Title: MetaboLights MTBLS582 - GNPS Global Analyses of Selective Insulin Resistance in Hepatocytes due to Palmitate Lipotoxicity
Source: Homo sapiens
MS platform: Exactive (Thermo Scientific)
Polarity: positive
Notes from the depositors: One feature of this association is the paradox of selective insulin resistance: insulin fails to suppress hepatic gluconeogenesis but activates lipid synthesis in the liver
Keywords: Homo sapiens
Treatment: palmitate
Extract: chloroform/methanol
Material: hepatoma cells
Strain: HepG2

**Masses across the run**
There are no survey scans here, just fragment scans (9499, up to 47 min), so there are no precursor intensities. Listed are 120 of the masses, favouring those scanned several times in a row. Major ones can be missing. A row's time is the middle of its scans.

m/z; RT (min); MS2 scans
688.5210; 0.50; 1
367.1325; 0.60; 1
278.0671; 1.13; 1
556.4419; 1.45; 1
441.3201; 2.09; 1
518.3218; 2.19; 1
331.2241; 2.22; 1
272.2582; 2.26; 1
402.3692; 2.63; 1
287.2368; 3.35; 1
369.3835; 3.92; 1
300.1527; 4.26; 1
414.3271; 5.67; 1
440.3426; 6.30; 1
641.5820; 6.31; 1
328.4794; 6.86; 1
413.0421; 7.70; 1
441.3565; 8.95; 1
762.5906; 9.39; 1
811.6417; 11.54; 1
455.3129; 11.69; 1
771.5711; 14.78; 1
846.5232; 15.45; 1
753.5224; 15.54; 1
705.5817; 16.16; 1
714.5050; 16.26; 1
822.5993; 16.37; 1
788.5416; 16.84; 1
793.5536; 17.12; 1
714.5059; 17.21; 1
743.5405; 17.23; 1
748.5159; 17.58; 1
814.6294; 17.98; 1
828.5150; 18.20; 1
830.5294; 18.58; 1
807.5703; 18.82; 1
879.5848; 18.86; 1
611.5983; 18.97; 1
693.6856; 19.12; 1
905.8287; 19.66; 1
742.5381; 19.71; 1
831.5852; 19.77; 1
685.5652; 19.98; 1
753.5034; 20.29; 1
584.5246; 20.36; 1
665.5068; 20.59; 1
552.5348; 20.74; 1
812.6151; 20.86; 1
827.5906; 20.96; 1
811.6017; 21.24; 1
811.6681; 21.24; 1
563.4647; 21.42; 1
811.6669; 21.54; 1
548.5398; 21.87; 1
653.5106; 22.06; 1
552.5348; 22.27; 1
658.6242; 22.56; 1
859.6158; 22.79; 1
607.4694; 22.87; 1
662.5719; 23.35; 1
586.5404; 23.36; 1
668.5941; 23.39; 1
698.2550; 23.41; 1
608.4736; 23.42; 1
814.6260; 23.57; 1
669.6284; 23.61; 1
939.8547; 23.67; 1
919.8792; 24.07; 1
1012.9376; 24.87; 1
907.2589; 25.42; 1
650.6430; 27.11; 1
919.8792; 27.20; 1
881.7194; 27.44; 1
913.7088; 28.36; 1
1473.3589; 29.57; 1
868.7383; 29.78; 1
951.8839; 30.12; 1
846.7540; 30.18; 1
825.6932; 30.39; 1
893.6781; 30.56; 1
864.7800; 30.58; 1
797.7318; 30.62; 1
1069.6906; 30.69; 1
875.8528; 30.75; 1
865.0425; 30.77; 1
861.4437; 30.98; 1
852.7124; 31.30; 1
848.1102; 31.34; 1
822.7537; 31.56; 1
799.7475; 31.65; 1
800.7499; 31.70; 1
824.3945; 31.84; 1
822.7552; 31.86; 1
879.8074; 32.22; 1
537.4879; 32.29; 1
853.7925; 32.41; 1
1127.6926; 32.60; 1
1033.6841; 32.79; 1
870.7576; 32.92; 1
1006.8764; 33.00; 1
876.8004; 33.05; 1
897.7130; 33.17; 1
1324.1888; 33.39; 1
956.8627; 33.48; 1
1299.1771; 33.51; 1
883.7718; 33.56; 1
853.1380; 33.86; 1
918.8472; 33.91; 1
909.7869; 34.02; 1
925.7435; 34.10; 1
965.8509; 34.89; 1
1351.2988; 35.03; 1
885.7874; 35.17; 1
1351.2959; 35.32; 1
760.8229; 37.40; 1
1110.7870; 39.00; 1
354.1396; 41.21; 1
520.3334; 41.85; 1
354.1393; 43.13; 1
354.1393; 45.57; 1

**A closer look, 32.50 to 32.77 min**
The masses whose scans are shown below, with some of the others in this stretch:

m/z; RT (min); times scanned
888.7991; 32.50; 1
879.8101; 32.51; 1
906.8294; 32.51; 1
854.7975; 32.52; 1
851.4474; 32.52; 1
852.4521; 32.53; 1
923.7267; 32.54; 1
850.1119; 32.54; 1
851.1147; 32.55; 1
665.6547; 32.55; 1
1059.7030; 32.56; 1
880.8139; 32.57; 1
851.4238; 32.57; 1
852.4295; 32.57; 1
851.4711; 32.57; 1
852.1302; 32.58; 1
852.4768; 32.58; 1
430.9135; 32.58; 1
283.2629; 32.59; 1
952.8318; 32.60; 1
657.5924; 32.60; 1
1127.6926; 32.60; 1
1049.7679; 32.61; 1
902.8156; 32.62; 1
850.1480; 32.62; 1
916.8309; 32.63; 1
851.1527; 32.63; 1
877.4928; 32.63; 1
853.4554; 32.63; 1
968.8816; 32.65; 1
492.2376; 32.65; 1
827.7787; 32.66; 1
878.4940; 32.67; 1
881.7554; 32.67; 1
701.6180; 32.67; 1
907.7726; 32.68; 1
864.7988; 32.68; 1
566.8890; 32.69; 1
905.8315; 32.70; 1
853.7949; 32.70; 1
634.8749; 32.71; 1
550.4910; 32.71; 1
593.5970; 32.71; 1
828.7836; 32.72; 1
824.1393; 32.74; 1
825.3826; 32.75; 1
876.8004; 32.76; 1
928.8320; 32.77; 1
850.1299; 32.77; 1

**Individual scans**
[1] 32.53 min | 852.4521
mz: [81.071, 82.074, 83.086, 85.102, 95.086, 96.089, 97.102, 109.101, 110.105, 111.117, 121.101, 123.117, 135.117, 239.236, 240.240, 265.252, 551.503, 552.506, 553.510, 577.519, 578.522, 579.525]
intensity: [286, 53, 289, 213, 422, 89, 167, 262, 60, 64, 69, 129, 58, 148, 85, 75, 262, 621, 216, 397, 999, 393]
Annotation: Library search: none. No formula scored well. Fragments with one fitting formula: 123.117 C9H15+, 121.101 C9H13+, 111.117 C8H15+, 109.101 C8H13+, 97.102 C7H13+, 95.086 C7H11+, 85.102 C6H13+, 83.086 C6H11+, 81.071 C6H9+.

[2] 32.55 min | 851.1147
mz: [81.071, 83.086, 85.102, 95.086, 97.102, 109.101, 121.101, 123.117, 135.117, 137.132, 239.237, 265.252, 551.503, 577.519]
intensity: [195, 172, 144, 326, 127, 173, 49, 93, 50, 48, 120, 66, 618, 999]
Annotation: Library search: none. No formula scored well. Fragments with one fitting formula: 123.117 C9H15+, 109.101 C8H13+, 97.102 C7H13+, 95.086 C7H11+, 85.102 C6H13+, 83.086 C6H11+, 81.071 C6H9+.

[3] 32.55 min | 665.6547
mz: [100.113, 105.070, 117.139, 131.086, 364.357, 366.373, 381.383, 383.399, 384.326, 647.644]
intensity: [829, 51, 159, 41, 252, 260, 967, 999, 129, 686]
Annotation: Ion C42H85N2O3+, likely [M+H]+ of C42H84N2O3; structure open.

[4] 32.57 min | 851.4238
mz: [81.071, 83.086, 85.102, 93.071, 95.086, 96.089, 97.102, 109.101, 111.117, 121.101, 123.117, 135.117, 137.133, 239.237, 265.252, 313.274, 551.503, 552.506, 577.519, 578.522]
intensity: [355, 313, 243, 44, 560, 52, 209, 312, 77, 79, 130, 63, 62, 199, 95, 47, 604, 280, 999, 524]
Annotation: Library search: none. No formula scored well. Fragments with one fitting formula: 137.133 C10H17+, 135.117 C10H15+, 123.117 C9H15+, 121.101 C9H13+, 111.117 C8H15+, 109.101 C8H13+, 97.102 C7H13+, 95.086 C7H11+, 85.102 C6H13+, 83.086 C6H11+, 81.071 C6H9+.

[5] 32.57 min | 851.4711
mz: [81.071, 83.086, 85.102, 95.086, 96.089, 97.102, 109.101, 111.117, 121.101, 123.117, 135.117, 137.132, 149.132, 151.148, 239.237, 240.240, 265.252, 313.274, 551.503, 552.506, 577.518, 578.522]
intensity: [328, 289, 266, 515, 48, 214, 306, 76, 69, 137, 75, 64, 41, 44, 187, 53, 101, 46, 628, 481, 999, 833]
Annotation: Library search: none. No formula scored well. Fragments with one fitting formula: 123.117 C9H15+, 121.101 C9H13+, 111.117 C8H15+, 109.101 C8H13+, 97.102 C7H13+, 95.086 C7H11+, 85.102 C6H13+, 83.086 C6H11+, 81.071 C6H9+.

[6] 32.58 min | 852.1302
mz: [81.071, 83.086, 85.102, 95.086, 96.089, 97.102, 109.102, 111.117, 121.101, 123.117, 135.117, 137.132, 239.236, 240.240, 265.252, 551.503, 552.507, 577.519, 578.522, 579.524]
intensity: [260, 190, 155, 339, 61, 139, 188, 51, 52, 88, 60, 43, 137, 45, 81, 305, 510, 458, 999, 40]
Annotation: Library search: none. No formula scored well. Fragments with one fitting formula: 135.117 C10H15+, 123.117 C9H15+, 121.101 C9H13+, 111.117 C8H15+, 109.102 C8H13+, 97.102 C7H13+, 95.086 C7H11+, 85.102 C6H13+, 83.086 C6H11+, 81.071 C6H9+.

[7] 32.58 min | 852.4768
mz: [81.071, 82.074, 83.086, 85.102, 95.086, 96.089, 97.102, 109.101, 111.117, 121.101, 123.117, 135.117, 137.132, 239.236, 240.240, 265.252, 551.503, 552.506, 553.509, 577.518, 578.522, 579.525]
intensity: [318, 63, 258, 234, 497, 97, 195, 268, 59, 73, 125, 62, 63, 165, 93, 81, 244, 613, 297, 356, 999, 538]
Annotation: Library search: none. No formula scored well. Fragments with one fitting formula: 123.117 C9H15+, 121.101 C9H13+, 111.117 C8H15+, 109.101 C8H13+, 97.102 C7H13+, 95.086 C7H11+, 85.102 C6H13+, 83.086 C6H11+, 81.071 C6H9+.

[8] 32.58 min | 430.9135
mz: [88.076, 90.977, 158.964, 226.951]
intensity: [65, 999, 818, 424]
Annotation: Reads as salt cluster ion. Confidence 0.84.

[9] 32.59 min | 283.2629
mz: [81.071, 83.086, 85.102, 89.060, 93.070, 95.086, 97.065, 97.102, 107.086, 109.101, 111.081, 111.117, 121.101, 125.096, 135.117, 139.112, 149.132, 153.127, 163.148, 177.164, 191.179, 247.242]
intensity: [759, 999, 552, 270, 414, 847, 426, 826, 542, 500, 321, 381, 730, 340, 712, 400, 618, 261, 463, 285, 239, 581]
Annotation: Ion C18H35O2+, likely [M+H]+ of C18H34O2; structure open. Confidence 0.87. Likely class: Fatty Acyls.
Peak formulas, by exact mass:
- m/z 81.071 C6H9+
- m/z 83.086 C6H11+
- m/z 85.102 C6H13+ loss of C12H22O2
- m/z 93.070 C7H9+
- m/z 95.086 C7H11+ loss of C11H24O2
- m/z 97.065 C6H9O+ loss of C12H26O
- m/z 97.102 C7H13+ loss of C11H22O2
- m/z 107.086 C8H11+
- m/z 109.101 C8H13+ loss of C10H22O2
- m/z 111.081 C7H11O+ loss of C11H24O
- m/z 111.117 C8H15+ loss of C10H20O2
- m/z 121.101 C9H13+
- m/z 125.096 C8H13O+ loss of C10H22O
- m/z 135.117 C10H15+
- m/z 139.112 C9H15O+ loss of C9H20O
- m/z 149.132 C11H17+
- m/z 153.127 C10H17O+ loss of C8H18O

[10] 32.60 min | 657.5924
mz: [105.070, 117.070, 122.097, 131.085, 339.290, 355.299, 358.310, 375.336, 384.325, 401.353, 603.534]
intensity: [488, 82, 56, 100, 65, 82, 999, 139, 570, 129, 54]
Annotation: Tentative composition C42H77N2O3+.

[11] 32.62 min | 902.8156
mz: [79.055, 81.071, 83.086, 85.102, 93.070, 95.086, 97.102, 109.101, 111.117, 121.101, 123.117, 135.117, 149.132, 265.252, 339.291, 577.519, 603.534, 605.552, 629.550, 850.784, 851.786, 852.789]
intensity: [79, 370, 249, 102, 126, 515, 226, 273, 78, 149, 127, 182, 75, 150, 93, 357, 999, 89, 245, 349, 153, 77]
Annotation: [M+NH4]+ of TG 54:3, C57H104O6 (rule-based lipid annotation).
Peak formulas, by exact mass:
- m/z 79.055 C6H7+
- m/z 81.071 C6H9+
- m/z 83.086 C6H11+
- m/z 85.102 C6H13+
- m/z 93.070 C7H9+
- m/z 95.086 C7H11+
- m/z 97.102 C7H13+
- m/z 109.101 C8H13+
- m/z 111.117 C8H15+
- m/z 121.101 C9H13+
- m/z 123.117 C9H15+
- m/z 135.117 C10H15+
- m/z 149.132 C11H17+
- m/z 339.291 C21H39O3+
- m/z 605.552 C39H73O4+

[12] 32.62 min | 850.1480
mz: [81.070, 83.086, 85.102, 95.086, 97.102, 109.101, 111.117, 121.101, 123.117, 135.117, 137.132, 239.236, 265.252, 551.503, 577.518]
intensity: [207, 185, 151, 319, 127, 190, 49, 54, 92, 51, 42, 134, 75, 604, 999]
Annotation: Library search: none. No formula scored well. Fragments with one fitting formula: 123.117 C9H15+, 121.101 C9H13+, 109.101 C8H13+, 97.102 C7H13+, 95.086 C7H11+, 85.102 C6H13+, 83.086 C6H11+, 81.070 C6H9+.

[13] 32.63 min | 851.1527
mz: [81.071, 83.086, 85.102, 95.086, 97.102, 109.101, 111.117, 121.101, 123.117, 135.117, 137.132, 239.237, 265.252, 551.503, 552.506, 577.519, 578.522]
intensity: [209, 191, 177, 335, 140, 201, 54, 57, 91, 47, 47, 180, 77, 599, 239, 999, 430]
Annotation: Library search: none. No formula scored well. Fragments with one fitting formula: 123.117 C9H15+, 121.101 C9H13+, 111.117 C8H15+, 109.101 C8H13+, 97.102 C7H13+, 95.086 C7H11+, 85.102 C6H13+, 83.086 C6H11+, 81.071 C6H9+.

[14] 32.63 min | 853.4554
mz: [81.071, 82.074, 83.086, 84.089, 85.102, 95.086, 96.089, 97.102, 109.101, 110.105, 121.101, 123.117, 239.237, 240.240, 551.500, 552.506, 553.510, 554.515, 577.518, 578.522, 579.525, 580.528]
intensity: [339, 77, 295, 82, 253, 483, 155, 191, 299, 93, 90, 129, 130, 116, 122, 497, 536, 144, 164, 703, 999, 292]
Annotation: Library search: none. No formula scored well. Fragments with one fitting formula: 123.117 C9H15+, 121.101 C9H13+, 109.101 C8H13+, 97.102 C7H13+, 95.086 C7H11+, 85.102 C6H13+, 83.086 C6H11+, 81.071 C6H9+.

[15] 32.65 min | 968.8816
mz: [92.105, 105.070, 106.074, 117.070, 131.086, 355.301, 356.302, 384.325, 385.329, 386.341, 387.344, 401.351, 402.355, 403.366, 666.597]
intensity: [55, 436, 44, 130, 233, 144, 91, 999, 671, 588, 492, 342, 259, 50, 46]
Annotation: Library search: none. No formula scored well. Fragments with one fitting formula: 131.086 C10H11+, 117.070 C9H9+, 105.070 C8H9+.

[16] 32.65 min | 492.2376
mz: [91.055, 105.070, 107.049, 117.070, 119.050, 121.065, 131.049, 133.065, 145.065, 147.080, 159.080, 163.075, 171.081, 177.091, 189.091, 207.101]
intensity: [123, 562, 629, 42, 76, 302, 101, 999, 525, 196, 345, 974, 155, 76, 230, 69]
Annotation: Ion C29H34NO6+, likely [M+NH4]+ of C29H30O6; structure open. Confidence 0.98. Likely class: Benzene and substituted derivatives.
Peak formulas, by exact mass:
- m/z 91.055 C7H7+
- m/z 105.070 C8H9+
- m/z 107.049 C7H7O+
- m/z 117.070 C9H9+
- m/z 119.050 C8H7O+
- m/z 121.065 C8H9O+
- m/z 131.049 C9H7O+
- m/z 133.065 C9H9O+
- m/z 145.065 C10H9O+
- m/z 147.080 C10H11O+
- m/z 159.080 C11H11O+
- m/z 163.075 C10H11O2+
- m/z 171.081 C12H11O+
- m/z 177.091 C11H13O2+
Candidates for C29H30O6 [M+NH4]+, with the chance of each:
- c1ccc(OCC2CO2)c(Cc2cccc(Cc3ccccc3OCC3CO3)c2OCC2CO2)c1: 0.09
- CC(c1ccc(OCC2CO2)cc1)(c1ccc(OCC2CO2)cc1)c1ccc(OCC2CO2)cc1: 0.06
- c1cc(OCC2CO2)ccc1Cc1ccc(Cc2ccc(OCC3CO3)cc2)c(OCC2CO2)c1: 0.04
- something else: 0.81

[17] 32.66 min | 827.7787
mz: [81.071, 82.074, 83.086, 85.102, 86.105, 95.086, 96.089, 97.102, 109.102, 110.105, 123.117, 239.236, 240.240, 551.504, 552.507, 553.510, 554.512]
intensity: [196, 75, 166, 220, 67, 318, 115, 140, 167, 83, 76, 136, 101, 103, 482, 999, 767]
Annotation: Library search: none. No formula scored well. Fragments with one fitting formula: 123.117 C9H15+, 109.102 C8H13+, 97.102 C7H13+, 95.086 C7H11+, 85.102 C6H13+, 83.086 C6H11+, 81.071 C6H9+.

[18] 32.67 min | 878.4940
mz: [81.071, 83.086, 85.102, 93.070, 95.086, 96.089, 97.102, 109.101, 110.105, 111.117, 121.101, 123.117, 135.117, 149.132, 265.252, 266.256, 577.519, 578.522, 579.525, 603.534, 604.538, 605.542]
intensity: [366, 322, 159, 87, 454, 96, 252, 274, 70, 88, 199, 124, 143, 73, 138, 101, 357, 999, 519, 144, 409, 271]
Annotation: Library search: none. No formula scored well. Fragments with one fitting formula: 123.117 C9H15+, 121.101 C9H13+, 111.117 C8H15+, 109.101 C8H13+, 97.102 C7H13+, 95.086 C7H11+, 93.070 C7H9+, 85.102 C6H13+, 83.086 C6H11+, 81.071 C6H9+.

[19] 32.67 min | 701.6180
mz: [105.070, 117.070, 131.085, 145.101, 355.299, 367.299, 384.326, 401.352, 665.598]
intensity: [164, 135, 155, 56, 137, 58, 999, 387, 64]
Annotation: Tentative composition C44H81N2O4+. Confidence 0.67. Likely class: Fatty Acyls.
Peak formulas, by exact mass:
- m/z 105.070 C8H9+
- m/z 117.070 C9H9+
- m/z 131.085 C10H11+
- m/z 145.101 C11H13+
Candidates for C44H80N2O4 [M+H]+, with the chance of each:
- CCCCCCC(O)CCCCCCCCCCC(=O)NCc1cccc(CNC(=O)CCCCCCCCCCC(O)CCCCCC)c1: 0.42
- something else: 0.58

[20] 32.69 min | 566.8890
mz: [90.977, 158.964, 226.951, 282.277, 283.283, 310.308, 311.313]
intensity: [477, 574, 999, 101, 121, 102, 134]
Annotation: Reads as salt cluster ion. Confidence 0.82.

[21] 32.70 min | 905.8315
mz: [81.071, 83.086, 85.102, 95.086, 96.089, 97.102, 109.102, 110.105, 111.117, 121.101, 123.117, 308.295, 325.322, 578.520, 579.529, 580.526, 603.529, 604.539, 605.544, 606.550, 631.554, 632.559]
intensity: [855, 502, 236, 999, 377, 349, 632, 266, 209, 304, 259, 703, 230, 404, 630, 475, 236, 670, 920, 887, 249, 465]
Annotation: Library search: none. No formula scored well. Fragments with one fitting formula: 123.117 C9H15+, 121.101 C9H13+, 111.117 C8H15+, 109.102 C8H13+, 97.102 C7H13+, 95.086 C7H11+, 85.102 C6H13+, 83.086 C6H11+, 81.071 C6H9+.

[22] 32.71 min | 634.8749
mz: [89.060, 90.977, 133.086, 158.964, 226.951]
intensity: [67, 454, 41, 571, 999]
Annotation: Reads as salt cluster ion. Confidence 0.80.

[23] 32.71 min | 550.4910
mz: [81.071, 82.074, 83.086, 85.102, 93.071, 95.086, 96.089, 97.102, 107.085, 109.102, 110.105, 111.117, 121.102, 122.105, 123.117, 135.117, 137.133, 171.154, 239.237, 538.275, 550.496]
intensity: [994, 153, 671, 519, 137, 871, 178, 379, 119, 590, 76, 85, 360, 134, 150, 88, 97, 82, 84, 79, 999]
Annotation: Tentative composition C35H65O4+.

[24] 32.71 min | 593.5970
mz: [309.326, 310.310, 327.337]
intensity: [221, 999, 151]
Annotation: Ion formula C38H77N2O2+; adduct and structure open.

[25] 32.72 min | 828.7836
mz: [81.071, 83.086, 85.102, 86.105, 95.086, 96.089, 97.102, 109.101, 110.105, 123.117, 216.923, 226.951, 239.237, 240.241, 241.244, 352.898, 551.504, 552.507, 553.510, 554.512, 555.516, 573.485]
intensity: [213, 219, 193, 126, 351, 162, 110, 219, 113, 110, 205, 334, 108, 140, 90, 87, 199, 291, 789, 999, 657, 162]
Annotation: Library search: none. No formula scored well. Fragments with one fitting formula: 123.117 C9H15+, 109.101 C8H13+, 97.102 C7H13+, 95.086 C7H11+, 85.102 C6H13+, 83.086 C6H11+, 81.071 C6H9+.

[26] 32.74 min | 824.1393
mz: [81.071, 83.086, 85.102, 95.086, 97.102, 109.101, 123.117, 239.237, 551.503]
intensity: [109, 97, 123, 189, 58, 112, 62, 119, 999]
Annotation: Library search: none. No formula scored well. Fragments with one fitting formula: 123.117 C9H15+, 109.101 C8H13+, 97.102 C7H13+, 95.086 C7H11+, 85.102 C6H13+, 83.086 C6H11+, 81.071 C6H9+.

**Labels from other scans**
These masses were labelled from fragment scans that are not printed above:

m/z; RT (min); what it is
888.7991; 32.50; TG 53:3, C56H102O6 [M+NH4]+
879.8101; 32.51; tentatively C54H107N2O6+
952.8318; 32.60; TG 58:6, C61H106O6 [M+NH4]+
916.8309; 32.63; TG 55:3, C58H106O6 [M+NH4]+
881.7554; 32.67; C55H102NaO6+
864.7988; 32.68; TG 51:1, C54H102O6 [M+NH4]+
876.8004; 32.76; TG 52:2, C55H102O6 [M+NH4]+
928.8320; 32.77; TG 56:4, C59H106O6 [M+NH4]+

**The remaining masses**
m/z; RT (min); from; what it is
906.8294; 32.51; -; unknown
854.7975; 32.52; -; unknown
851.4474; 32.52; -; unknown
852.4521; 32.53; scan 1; unknown
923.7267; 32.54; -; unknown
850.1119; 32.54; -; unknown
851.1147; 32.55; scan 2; unknown
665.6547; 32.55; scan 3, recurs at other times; probably C42H84N2O3 [M+H]+ (perhaps background, or a peak's tail)
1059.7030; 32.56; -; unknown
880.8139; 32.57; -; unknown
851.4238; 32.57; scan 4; unknown
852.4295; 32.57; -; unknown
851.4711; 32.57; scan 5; unknown
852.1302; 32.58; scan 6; unknown
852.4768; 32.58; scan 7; unknown
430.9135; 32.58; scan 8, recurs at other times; probably a salt cluster ion (perhaps background, or a peak's tail)
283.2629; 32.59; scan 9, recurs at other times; probably C18H34O2 [M+H]+ (perhaps background, or a peak's tail)
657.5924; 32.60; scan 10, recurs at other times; tentatively C42H77N2O3+ (perhaps background, or a peak's tail)
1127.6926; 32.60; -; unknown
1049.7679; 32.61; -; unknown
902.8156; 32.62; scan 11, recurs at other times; TG 54:3, C57H104O6 [M+NH4]+ (perhaps background, or a peak's tail)
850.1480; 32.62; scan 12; unknown
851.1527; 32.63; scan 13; unknown
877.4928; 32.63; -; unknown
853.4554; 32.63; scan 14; unknown
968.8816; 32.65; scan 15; unknown
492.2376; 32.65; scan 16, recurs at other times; probably C29H30O6 [M+NH4]+ (perhaps background, or a peak's tail)
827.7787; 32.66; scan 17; unknown
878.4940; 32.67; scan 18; unknown
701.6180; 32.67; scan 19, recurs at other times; tentatively C44H81N2O4+ (perhaps background, or a peak's tail)
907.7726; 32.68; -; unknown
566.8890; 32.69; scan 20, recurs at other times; probably a salt cluster ion (perhaps background, or a peak's tail)
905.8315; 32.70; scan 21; unknown
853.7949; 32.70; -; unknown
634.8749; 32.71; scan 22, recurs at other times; probably a salt cluster ion (perhaps background, or a peak's tail)
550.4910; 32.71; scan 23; perhaps an isotope peak of C35H65O4+
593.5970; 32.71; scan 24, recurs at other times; probably C38H77N2O2+ (perhaps background, or a peak's tail)
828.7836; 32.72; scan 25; unknown
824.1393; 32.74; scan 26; unknown
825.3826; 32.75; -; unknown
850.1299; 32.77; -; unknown